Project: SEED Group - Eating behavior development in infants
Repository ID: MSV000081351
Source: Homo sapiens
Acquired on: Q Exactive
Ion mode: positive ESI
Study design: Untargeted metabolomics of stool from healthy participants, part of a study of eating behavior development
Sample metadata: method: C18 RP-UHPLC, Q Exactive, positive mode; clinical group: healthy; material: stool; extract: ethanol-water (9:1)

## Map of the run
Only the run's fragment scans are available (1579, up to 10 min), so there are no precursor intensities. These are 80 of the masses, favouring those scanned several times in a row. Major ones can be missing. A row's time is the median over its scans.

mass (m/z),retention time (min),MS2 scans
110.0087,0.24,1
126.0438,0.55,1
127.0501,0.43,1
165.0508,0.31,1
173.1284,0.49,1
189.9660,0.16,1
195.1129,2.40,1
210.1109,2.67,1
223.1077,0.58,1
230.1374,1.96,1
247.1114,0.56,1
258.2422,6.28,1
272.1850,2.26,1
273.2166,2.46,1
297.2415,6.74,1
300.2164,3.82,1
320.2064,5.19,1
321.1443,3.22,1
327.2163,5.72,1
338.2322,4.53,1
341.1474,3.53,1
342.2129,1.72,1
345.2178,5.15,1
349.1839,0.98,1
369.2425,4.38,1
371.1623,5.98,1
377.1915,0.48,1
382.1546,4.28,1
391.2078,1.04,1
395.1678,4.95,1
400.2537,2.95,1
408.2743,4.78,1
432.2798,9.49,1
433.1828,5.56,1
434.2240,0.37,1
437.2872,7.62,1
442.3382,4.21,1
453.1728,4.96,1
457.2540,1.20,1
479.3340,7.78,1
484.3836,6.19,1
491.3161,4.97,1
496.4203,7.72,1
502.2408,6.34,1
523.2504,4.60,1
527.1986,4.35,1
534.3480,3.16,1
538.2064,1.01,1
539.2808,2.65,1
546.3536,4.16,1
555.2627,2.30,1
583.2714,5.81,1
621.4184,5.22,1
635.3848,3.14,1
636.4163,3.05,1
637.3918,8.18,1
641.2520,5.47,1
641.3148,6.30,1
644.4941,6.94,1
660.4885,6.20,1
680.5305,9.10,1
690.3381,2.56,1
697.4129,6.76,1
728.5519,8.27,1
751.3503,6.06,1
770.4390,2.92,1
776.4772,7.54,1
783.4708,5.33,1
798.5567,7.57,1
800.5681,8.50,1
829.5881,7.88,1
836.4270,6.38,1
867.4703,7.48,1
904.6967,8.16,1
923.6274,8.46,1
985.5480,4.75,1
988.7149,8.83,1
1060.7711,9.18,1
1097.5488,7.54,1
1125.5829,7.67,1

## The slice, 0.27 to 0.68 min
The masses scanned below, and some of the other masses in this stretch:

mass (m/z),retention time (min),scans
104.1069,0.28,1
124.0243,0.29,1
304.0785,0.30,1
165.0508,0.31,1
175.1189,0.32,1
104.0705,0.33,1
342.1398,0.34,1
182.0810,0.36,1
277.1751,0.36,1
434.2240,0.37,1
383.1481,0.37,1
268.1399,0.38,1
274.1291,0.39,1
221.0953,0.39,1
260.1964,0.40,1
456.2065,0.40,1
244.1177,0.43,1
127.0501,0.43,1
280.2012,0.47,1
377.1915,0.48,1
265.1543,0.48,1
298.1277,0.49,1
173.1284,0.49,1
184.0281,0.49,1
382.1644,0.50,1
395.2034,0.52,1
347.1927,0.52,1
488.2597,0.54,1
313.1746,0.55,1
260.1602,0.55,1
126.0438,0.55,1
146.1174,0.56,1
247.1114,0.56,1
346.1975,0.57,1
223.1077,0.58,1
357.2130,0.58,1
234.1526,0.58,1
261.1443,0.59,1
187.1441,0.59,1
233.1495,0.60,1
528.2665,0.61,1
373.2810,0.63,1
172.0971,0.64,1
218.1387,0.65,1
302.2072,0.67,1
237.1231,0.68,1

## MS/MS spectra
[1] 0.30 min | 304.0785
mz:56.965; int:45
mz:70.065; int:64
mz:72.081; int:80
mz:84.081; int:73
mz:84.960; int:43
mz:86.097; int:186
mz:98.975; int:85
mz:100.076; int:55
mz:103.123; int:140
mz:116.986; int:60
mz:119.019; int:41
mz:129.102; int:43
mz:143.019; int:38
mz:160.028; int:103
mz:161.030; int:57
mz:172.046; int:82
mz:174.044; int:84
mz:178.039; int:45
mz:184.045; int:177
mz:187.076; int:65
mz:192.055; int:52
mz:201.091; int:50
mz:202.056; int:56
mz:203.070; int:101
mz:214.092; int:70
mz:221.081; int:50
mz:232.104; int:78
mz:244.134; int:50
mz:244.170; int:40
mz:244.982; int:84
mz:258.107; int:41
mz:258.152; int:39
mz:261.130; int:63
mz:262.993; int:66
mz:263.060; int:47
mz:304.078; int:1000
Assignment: Small ions: 103.123 C5H15N2+, 100.076 C5H10NO+, 86.097 C5H12N+, 84.081 C5H10N+, 72.081 C4H10N+, 70.065 C4H8N+. Often a marker: 86.097 (leucine or isoleucine immonium), 84.081 (lysine or pipecolate immonium), 70.065 (proline immonium); isomers are possible. No formula scored well. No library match.

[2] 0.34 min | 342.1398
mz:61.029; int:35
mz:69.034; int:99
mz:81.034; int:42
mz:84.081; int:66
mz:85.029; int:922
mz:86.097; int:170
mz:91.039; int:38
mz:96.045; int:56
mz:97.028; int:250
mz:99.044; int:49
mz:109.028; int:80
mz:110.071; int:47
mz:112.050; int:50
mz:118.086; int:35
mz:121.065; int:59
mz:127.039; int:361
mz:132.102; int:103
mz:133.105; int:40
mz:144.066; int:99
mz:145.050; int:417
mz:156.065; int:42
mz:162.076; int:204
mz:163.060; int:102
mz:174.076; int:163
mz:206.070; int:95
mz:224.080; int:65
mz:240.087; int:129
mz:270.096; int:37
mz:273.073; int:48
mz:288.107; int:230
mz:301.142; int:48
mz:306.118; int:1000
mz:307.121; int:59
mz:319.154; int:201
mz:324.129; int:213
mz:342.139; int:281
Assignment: Ion formula C12H24NO10+; adduct and structure open. Estimated probability 1.00.
Peaks: 342.139 C12H24NO10+ precursor; 324.129 C12H22NO9+; 306.118 C12H20NO8+; 288.107 C12H18NO7+; 240.087 C11H14NO5+; 174.076 C7H12NO4+; 163.060 C6H11O5+; 162.076 C6H12NO4+; 156.065 C7H10NO3+; 145.050 C6H9O4+; 144.066 C6H10NO3+; 132.102 C6H14NO2+; 127.039 C6H7O3+; 121.065 C8H9O+; 109.028 C6H5O2+; 99.044 C5H7O2+; 97.028 C5H5O2+; 96.045 C5H6NO+; 86.097 C5H12N+; 85.029 C4H5O2+; 84.081 C5H10N+; 81.034 C5H5O+; 69.034 C4H5O+

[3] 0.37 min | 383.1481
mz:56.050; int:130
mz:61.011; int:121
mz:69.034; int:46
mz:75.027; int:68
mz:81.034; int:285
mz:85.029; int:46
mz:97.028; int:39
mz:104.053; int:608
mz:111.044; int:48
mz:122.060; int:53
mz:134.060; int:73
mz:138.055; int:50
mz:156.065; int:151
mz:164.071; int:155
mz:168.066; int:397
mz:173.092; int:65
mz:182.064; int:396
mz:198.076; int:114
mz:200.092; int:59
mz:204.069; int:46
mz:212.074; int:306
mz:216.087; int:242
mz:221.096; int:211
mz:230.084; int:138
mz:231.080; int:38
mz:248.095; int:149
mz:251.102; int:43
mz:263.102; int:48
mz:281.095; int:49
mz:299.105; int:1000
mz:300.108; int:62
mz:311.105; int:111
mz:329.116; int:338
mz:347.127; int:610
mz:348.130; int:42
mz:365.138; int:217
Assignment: Ion C14H27N2O8S+, likely [M+H]+ of C14H26N2O8S; structure open. Estimated probability 0.96. Likely class: Carboxylic acids and derivatives.
Peaks: 365.138 C14H25N2O7S+; 347.127 C14H23N2O6S+; 329.116 C14H21N2O5S+; 311.105 C14H19N2O4S+; 299.105 C13H19N2O4S+; 281.095 C13H17N2O3S+; 263.102 C13H15N2O4+; 251.102 C12H15N2O4+; 248.095 C10H18NO4S+; 230.084 C10H16NO3S+; 221.096 C8H17N2O3S+; 216.087 C9H14NO5+; 204.069 C8H14NO3S+; 200.092 C9H14NO4+; 198.076 C9H12NO4+; 182.064 C9H12NOS+; 173.092 C7H13N2O3+; 168.066 C8H10NO3+; 164.071 C9H10NO2+; 156.065 C7H10NO3+; 138.055 C7H8NO2+; 134.060 C8H8NO+; 122.060 C7H8NO+; 111.044 C6H7O2+; 104.053 C4H10NS+; 85.029 C4H5O2+; 81.034 C5H5O+; 75.027 C3H7S+; 69.034 C4H5O+; 61.011 C2H5S+; 56.050 C3H6N+
Structure candidates for C14H26N2O8S [M+H]+, most likely first: CSCCC(NCC(=O)C(O)C(O)C(O)CO)C(=O)NC(C)C(=O)O (in silico): 0.09; CSCCC(NC(=O)C(C)NCC(=O)C(O)C(O)C(O)CO)C(=O)O (in silico): 0.03; none of these: 0.88

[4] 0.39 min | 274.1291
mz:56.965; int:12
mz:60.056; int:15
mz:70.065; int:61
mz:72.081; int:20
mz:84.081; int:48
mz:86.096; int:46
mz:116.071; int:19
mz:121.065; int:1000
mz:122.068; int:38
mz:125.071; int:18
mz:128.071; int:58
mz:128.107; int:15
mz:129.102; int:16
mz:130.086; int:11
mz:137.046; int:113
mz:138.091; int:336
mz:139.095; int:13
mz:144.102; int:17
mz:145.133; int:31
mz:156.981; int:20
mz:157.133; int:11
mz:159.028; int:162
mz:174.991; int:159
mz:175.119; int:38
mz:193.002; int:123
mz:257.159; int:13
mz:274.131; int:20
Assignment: Small ions: 138.091 C8H12NO+, 137.046 C5H5N4O+, 121.065 C8H9O+, 70.065 C4H8N+. Ranked ion formulas (unconfirmed): C13H24NOS2+ 0.24; C12H20NO6+ 0.08. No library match.

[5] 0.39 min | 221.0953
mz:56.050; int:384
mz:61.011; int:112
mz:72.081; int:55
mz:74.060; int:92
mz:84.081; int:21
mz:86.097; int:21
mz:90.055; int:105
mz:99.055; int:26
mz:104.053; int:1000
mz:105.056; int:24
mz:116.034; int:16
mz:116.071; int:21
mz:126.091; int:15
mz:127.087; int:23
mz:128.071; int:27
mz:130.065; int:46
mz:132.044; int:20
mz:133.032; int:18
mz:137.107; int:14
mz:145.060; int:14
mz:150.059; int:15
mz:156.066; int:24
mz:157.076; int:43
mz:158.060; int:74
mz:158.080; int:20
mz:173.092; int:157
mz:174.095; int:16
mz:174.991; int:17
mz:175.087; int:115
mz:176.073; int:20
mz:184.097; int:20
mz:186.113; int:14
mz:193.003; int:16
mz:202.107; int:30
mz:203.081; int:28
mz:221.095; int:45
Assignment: Level 3: related to the [M+H]+ ion of Met-Leu, CSCCC(N)C(=O)NC(CC(C)C)C(=O)O, with -C3H6 (-42.0470 Da). Formula C8H16N2O3S, [M+H]+. The scaffold is a hypothesis.
Peaks: 221.095 C8H17N2O3S+ precursor; 173.092 C7H13N2O3+; 156.066 C7H10NO3+; 127.087 C6H11N2O+; 116.071 C5H10NO2+; 104.053 C4H10NS+; 99.055 C4H7N2O+; 90.055 C3H8NO2+; 86.097 C5H12N+; 74.060 C3H8NO+; 61.011 C2H5S+; 56.050 C3H6N+

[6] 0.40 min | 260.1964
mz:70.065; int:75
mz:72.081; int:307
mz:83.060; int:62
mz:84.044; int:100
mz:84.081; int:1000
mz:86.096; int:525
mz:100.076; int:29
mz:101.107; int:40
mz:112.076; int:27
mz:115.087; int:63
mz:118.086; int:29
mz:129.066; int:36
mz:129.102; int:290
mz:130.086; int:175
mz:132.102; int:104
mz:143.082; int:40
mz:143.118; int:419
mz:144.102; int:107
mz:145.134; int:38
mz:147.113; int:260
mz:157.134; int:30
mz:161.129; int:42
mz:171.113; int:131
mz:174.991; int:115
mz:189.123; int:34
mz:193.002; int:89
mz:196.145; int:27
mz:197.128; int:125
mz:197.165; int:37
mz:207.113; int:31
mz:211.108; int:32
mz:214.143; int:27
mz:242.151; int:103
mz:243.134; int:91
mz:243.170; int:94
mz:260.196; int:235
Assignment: [M+H]+ of C12H25N3O3. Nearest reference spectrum Lysyl-Isoleucine, C(NC(=O)C(N)CCCCN)(C(=O)O)C(C)CC; the fit is partial, so an isomer is as likely. The spectrum does not separate it from isoleucyl-lysine (CCC(C)C(N)C(=O)NC(CCCCN)C(=O)O). Class: Organic acids and derivatives / Carboxylic acids and derivatives.
Peaks: 260.196 C12H26N3O3+ precursor; 243.170 C12H23N2O3+; 197.165 C11H21N2O+; 171.113 C8H15N2O2+; 147.113 C6H15N2O2+; 143.118 C7H15N2O+; 132.102 C6H14NO2+; 130.086 C6H12NO2+; 129.102 C6H13N2O+; 112.076 C6H10NO+; 101.107 C5H13N2+; 86.096 C5H12N+; 84.081 C5H10N+; 84.044 C4H6NO+; 72.081 C4H10N+; 70.065 C4H8N+

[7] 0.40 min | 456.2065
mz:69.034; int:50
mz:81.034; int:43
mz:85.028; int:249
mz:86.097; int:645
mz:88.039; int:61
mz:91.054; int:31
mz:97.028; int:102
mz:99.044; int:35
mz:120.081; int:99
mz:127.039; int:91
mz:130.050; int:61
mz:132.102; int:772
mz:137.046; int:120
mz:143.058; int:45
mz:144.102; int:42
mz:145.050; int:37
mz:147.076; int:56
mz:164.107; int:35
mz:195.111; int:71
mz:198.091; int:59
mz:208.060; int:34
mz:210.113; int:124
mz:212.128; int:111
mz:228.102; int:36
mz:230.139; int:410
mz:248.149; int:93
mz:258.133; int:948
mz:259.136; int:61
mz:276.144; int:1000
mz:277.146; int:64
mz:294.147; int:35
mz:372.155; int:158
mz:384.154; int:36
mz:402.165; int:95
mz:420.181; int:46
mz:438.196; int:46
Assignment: Ion C18H34NO12+, likely [M+H]+ of C18H33NO12; structure open. Estimated probability 0.94.
Peaks: 438.196 C18H32NO11+; 276.144 C12H22NO6+; 258.133 C12H20NO5+; 248.149 C11H22NO5+; 230.139 C11H20NO4+; 212.128 C11H18NO3+; 210.113 C11H16NO3+; 198.091 C13H12NO+; 144.102 C7H14NO2+; 132.102 C6H14NO2+; 130.050 C5H8NO3+; 127.039 C6H7O3+; 120.081 C8H10N+; 97.028 C5H5O2+; 88.039 C3H6NO2+; 86.097 C5H12N+; 85.028 C4H5O2+; 81.034 C5H5O+; 69.034 C4H5O+
Structure candidates for C18H33NO12 [M+H]+, most likely first: CC(C)CC(NCC1(O)OC(CO)C(OC2OC(CO)C(O)C(O)C2O)C1O)C(=O)O: 0.10; CC(C)CC(NCC1(O)OCC(O)C(OC2OC(CO)C(O)C(O)C2O)C1O)C(=O)O: 0.08; none of these: 0.82

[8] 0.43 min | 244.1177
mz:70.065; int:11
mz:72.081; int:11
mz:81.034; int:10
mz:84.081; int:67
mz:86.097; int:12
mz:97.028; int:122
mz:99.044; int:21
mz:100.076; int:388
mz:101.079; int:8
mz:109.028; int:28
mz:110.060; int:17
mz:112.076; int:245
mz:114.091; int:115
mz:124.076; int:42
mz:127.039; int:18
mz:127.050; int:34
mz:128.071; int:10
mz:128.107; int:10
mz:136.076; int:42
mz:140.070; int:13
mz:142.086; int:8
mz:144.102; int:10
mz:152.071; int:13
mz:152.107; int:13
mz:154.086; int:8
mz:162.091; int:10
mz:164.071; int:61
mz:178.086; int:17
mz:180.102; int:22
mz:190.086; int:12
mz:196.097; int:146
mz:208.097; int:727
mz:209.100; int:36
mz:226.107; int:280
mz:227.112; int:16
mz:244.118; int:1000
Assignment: Ion formula C11H18NO5+; adduct and structure open. Estimated probability 0.99. Likely class: Organooxygen compounds.
Peaks: 244.118 C11H18NO5+ precursor; 226.107 C11H16NO4+; 208.097 C11H14NO3+; 196.097 C10H14NO3+; 164.071 C9H10NO2+; 136.076 C8H10NO+; 124.076 C7H10NO+; 114.091 C6H12NO+; 112.076 C6H10NO+; 100.076 C5H10NO+; 97.028 C5H5O2+; 84.081 C5H10N+

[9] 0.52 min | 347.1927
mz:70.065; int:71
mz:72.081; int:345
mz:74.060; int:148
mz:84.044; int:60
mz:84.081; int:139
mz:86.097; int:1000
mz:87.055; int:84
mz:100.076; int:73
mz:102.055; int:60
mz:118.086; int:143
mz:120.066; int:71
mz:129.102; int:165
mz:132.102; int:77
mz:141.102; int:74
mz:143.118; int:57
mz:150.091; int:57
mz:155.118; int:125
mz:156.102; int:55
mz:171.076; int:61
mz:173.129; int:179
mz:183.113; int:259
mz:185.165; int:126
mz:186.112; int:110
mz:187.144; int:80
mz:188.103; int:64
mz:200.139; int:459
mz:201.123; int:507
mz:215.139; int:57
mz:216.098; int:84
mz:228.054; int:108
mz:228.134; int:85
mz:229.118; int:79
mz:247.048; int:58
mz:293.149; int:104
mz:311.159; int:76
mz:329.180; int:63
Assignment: Ion C14H27N4O6+, likely [M+H]+ of C14H26N4O6; structure open. Estimated probability 0.99.
Peaks: 229.118 C10H17N2O4+; 228.134 C10H18N3O3+; 216.098 C8H14N3O4+; 215.139 C10H19N2O3+; 201.123 C9H17N2O3+; 200.139 C9H18N3O2+; 188.103 C7H14N3O3+; 187.144 C9H19N2O2+; 186.112 C9H16NO3+; 185.165 C10H21N2O+; 183.113 C9H15N2O2+; 173.129 C8H17N2O2+; 171.076 C7H11N2O3+; 156.102 C8H14NO2+; 155.118 C8H15N2O+; 150.091 C9H12NO+; 143.118 C7H15N2O+; 141.102 C7H13N2O+; 132.102 C6H14NO2+; 129.102 C6H13N2O+; 120.066 C4H10NO3+; 118.086 C5H12NO2+; 102.055 C4H8NO2+; 100.076 C5H10NO+; 87.055 C3H7N2O+; 86.097 C5H12N+; 84.081 C5H10N+; 84.044 C4H6NO+; 74.060 C3H8NO+; 72.081 C4H10N+; 70.065 C4H8N+

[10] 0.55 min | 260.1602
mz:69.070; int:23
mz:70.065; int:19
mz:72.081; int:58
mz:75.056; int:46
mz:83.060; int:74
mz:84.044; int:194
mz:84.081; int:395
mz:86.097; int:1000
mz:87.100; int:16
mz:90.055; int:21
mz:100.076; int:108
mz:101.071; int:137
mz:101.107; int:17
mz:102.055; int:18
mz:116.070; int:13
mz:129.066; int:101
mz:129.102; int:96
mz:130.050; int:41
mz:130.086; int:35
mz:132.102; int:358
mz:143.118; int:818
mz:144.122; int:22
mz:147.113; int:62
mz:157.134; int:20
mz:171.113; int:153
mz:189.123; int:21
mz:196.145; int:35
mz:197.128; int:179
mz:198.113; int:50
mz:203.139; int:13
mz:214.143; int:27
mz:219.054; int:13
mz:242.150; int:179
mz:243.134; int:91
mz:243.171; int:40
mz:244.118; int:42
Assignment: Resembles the [M+H]+ spectrum of Gly-Ile (CCC(C)C(NC(=O)CN)C(=O)O, m/z 189.1234); the precursor differs by +C3H5NO. That gives C11H21N3O4 ([M+H]+). The scaffold is a hypothesis.
Peaks: 243.134 C11H19N2O4+; 242.150 C11H20N3O3+; 203.139 C9H19N2O3+; 197.128 C10H17N2O2+; 189.123 C8H17N2O3+; 171.113 C8H15N2O2+; 157.134 C8H17N2O+; 147.113 C6H15N2O2+; 143.118 C7H15N2O+; 132.102 C6H14NO2+; 130.086 C6H12NO2+; 130.050 C5H8NO3+; 129.102 C6H13N2O+; 116.070 C5H10NO2+; 102.055 C4H8NO2+; 86.097 C5H12N+; 84.081 C5H10N+; 84.044 C4H6NO+; 75.056 C2H7N2O+; 72.081 C4H10N+; 70.065 C4H8N+; 69.070 C5H9+

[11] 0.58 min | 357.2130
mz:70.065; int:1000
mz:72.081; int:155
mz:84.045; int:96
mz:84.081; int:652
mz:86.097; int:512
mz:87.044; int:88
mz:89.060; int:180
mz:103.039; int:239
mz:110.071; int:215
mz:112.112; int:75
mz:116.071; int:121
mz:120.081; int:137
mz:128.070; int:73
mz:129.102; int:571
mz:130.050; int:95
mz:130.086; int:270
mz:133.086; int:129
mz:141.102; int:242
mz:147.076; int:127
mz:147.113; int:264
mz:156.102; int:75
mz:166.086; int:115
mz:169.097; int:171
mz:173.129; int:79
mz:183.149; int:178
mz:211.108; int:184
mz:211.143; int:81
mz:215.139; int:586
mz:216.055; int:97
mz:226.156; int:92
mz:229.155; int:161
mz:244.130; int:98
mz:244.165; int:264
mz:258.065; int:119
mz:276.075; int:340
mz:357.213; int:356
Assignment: Ion C16H29N4O5+, likely [M+H]+ of C16H28N4O5; structure open. Estimated probability 0.95.
Peaks: 357.213 C16H29N4O5+ precursor; 244.165 C11H22N3O3+; 244.130 C10H18N3O4+; 229.155 C11H21N2O3+; 226.156 C11H20N3O2+; 215.139 C10H19N2O3+; 211.143 C11H19N2O2+; 211.108 C10H15N2O3+; 183.149 C10H19N2O+; 173.129 C8H17N2O2+; 169.097 C8H13N2O2+; 166.086 C9H12NO2+; 156.102 C8H14NO2+; 147.113 C6H15N2O2+; 147.076 C5H11N2O3+; 141.102 C7H13N2O+; 130.086 C6H12NO2+; 130.050 C5H8NO3+; 129.102 C6H13N2O+; 128.070 C6H10NO2+; 120.081 C8H10N+; 116.071 C5H10NO2+; 112.112 C7H14N+; 110.071 C5H8N3+; 103.039 C4H7O3+; 89.060 C4H9O2+; 87.044 C4H7O2+; 86.097 C5H12N+; 84.081 C5H10N+; 84.045 C4H6NO+; 72.081 C4H10N+; 70.065 C4H8N+

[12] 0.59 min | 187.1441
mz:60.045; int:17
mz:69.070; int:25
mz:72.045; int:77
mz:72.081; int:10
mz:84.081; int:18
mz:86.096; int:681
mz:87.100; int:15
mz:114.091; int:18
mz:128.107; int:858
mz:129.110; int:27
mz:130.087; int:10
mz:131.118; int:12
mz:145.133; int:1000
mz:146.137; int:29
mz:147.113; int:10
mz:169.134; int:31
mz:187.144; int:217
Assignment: C9H18N2O2, seen as [M+H]+. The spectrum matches N-(5-acetamidopentyl)acetamide, CC(=O)NCCCCCNC(C)=O (MSI level 2). Regioisomers cannot be ruled out by MS2. Belongs to Organic acids and derivatives / Carboxylic acids and derivatives.
Peaks: 187.144 C9H19N2O2+ precursor; 169.134 C9H17N2O+; 145.133 C7H17N2O+; 131.118 C6H15N2O+; 128.107 C7H14NO+ (*CCCCCNC(C)=O); 114.091 C6H12NO+ (*CCCCNC(C)=O); 86.096 C5H12N+; 72.081 C4H10N+; 72.045 C3H6NO+; 69.070 C5H9+; 60.045 C2H6NO+

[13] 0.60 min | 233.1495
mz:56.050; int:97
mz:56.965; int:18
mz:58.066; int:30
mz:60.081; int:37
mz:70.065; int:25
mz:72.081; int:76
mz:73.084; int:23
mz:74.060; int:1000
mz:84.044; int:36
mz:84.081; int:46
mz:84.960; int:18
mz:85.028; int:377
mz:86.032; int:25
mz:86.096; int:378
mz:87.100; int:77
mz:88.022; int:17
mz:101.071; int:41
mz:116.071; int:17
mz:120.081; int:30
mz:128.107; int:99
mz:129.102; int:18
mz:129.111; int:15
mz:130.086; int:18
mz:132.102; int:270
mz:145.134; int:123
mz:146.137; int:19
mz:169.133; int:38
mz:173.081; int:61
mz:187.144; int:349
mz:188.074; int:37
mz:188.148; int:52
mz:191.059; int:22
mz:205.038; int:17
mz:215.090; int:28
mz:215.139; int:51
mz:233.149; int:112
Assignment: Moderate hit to Threonylleucine, C(=O)(NC(CC(C)C)C(=O)O)C(N)C(C)O; C10H20N2O4 as [M+H]+. The formula is firmer than the structure. Could also be Thr-Ile (CCC(C)C(NC(=O)C(N)C(C)O)C(=O)O).
Peaks: 233.149 C10H21N2O4+ precursor; 215.139 C10H19N2O3+; 187.144 C9H19N2O2+; 169.133 C9H17N2O+; 132.102 C6H14NO2+; 101.071 C4H9N2O+; 86.096 C5H12N+; 85.028 C4H5O2+; 84.081 C5H10N+; 84.044 C4H6NO+; 74.060 C3H8NO+; 72.081 C4H10N+; 70.065 C4H8N+; 58.066 C3H8N+; 56.050 C3H6N+

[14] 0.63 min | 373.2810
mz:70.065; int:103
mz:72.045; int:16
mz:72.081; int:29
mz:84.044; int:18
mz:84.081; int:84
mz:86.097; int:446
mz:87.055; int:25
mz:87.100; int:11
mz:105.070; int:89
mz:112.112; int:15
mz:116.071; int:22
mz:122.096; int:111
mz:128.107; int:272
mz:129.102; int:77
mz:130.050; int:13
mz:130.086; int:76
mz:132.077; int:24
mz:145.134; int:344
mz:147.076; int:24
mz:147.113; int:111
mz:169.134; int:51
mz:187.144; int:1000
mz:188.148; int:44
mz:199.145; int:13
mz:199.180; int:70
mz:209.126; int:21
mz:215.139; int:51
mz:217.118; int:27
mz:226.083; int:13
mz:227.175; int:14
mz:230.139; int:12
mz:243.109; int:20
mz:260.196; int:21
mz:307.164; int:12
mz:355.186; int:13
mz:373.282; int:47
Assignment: Appears at about the same time as scan 12, and together they fit one molecule, C9H18N2O2, as [M+H]+ there and [2M+H]+ here. The ion is then C18H37N4O4+.
Peaks: 373.282 C18H37N4O4+ precursor; 215.139 C10H19N2O3+; 199.180 C11H23N2O+; 187.144 C9H19N2O2+; 169.134 C9H17N2O+; 147.113 C6H15N2O2+; 145.134 C7H17N2O+; 130.086 C6H12NO2+; 129.102 C6H13N2O+; 128.107 C7H14NO+; 122.096 C8H12N+; 105.070 C8H9+; 86.097 C5H12N+; 84.081 C5H10N+; 70.065 C4H8N+

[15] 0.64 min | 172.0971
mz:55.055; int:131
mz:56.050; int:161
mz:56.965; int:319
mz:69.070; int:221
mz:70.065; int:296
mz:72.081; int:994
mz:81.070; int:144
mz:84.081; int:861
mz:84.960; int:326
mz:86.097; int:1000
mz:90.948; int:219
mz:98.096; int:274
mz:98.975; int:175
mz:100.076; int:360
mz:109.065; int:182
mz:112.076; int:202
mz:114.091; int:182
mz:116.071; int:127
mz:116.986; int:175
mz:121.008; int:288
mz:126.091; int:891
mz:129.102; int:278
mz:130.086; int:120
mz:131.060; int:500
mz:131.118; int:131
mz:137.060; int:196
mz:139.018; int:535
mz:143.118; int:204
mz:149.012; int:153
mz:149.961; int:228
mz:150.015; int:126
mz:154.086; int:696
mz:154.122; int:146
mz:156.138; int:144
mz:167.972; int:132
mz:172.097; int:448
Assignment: Ion C8H14NO3+, likely [M+H]+ of C8H13NO3; structure open. Estimated probability 0.80.
Peaks: 172.097 C8H14NO3+ precursor; 154.086 C8H12NO2+; 137.060 C8H9O2+; 130.086 C6H12NO2+; 126.091 C7H12NO+; 116.071 C5H10NO2+; 114.091 C6H12NO+; 112.076 C6H10NO+; 109.065 C7H9O+; 100.076 C5H10NO+; 98.096 C6H12N+; 86.097 C5H12N+; 84.081 C5H10N+; 81.070 C6H9+; 72.081 C4H10N+; 70.065 C4H8N+; 69.070 C5H9+; 56.050 C3H6N+; 55.055 C4H7+

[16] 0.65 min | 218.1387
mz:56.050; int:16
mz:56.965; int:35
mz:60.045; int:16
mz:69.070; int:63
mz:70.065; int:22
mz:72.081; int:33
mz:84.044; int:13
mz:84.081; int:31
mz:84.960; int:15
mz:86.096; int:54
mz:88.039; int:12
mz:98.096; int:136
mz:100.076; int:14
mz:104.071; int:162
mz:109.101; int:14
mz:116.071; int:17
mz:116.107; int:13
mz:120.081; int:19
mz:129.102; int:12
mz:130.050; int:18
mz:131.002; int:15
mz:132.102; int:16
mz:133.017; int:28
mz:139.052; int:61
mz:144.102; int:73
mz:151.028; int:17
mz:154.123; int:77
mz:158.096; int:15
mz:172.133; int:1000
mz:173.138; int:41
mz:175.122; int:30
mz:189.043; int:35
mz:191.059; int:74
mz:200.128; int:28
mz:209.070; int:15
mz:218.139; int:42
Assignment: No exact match. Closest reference: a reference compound, CCC(C)C(NCC(O)C(O)CO)C(=O)O ([M+H]+ 236.1492), shifted by -18.0106 (-H2O). Ion formula C10H20NO4+. The link is tentative.
Peaks: 218.139 C10H20NO4+ precursor; 200.128 C10H18NO3+; 172.133 C9H18NO2+; 154.123 C9H16NO+; 144.102 C7H14NO2+; 132.102 C6H14NO2+; 116.107 C6H14NO+; 104.071 C4H10NO2+; 98.096 C6H12N+; 86.096 C5H12N+

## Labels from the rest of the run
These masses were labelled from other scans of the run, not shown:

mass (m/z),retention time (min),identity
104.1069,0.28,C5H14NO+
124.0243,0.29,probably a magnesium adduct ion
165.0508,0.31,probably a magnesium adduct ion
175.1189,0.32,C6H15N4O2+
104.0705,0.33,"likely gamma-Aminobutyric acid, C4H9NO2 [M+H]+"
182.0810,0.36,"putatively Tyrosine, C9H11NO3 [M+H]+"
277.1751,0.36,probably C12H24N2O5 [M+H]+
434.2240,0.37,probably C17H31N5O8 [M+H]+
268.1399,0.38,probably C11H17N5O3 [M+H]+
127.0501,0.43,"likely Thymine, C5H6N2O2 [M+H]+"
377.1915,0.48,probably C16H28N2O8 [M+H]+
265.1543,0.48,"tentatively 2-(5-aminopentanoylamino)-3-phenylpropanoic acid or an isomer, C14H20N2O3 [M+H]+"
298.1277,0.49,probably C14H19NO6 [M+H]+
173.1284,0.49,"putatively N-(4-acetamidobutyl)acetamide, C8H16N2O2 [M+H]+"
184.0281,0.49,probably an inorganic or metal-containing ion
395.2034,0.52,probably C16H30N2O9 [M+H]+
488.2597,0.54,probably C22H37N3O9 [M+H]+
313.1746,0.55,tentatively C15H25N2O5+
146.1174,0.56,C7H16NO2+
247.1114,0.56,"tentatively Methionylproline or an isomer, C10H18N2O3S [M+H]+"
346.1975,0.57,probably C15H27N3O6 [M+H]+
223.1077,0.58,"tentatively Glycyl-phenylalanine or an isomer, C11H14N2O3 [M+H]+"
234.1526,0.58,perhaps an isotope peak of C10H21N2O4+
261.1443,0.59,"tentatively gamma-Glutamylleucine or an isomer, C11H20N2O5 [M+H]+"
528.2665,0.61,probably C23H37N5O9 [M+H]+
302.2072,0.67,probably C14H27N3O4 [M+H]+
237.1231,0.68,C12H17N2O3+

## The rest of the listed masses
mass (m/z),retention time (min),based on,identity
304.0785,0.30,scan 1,unlabelled
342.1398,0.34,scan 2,C12H24NO10+
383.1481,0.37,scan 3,probably C14H26N2O8S [M+H]+
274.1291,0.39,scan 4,unlabelled
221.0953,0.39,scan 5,probably C8H16N2O3S [M+H]+
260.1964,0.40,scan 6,"tentatively Lysyl-Isoleucine or an isomer, C12H25N3O3 [M+H]+"
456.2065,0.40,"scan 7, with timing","probably C18H33NO12 [M+H]+, though it may just be [M+Na]+ of the molecule that gives 434.2240 (C17H31N5O8)"
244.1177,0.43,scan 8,C11H18NO5+
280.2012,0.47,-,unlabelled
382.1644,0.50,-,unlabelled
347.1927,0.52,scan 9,probably C14H26N4O6 [M+H]+
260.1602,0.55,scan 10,probably C11H21N3O4 [M+H]+
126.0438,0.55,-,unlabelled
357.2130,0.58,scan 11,probably C16H28N4O5 [M+H]+
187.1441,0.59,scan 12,"putatively N-(5-acetamidopentyl)acetamide, C9H18N2O2 [M+H]+"
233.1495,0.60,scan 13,"tentatively Threonylleucine or an isomer, C10H20N2O4 [M+H]+"
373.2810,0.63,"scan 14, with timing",probably [2M+H]+ of the molecule that gives 187.1441 (putatively N-(5-acetamidopentyl)acetamide)
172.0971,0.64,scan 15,probably C8H13NO3 [M+H]+
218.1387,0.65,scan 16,C10H20NO4+

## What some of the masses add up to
- At 0.59 min, 2 masses probably come from one molecule, putatively N-(5-acetamidopentyl)acetamide (C9H18N2O2): 187.1441 [M+H]+ and 373.2810 [2M+H]+.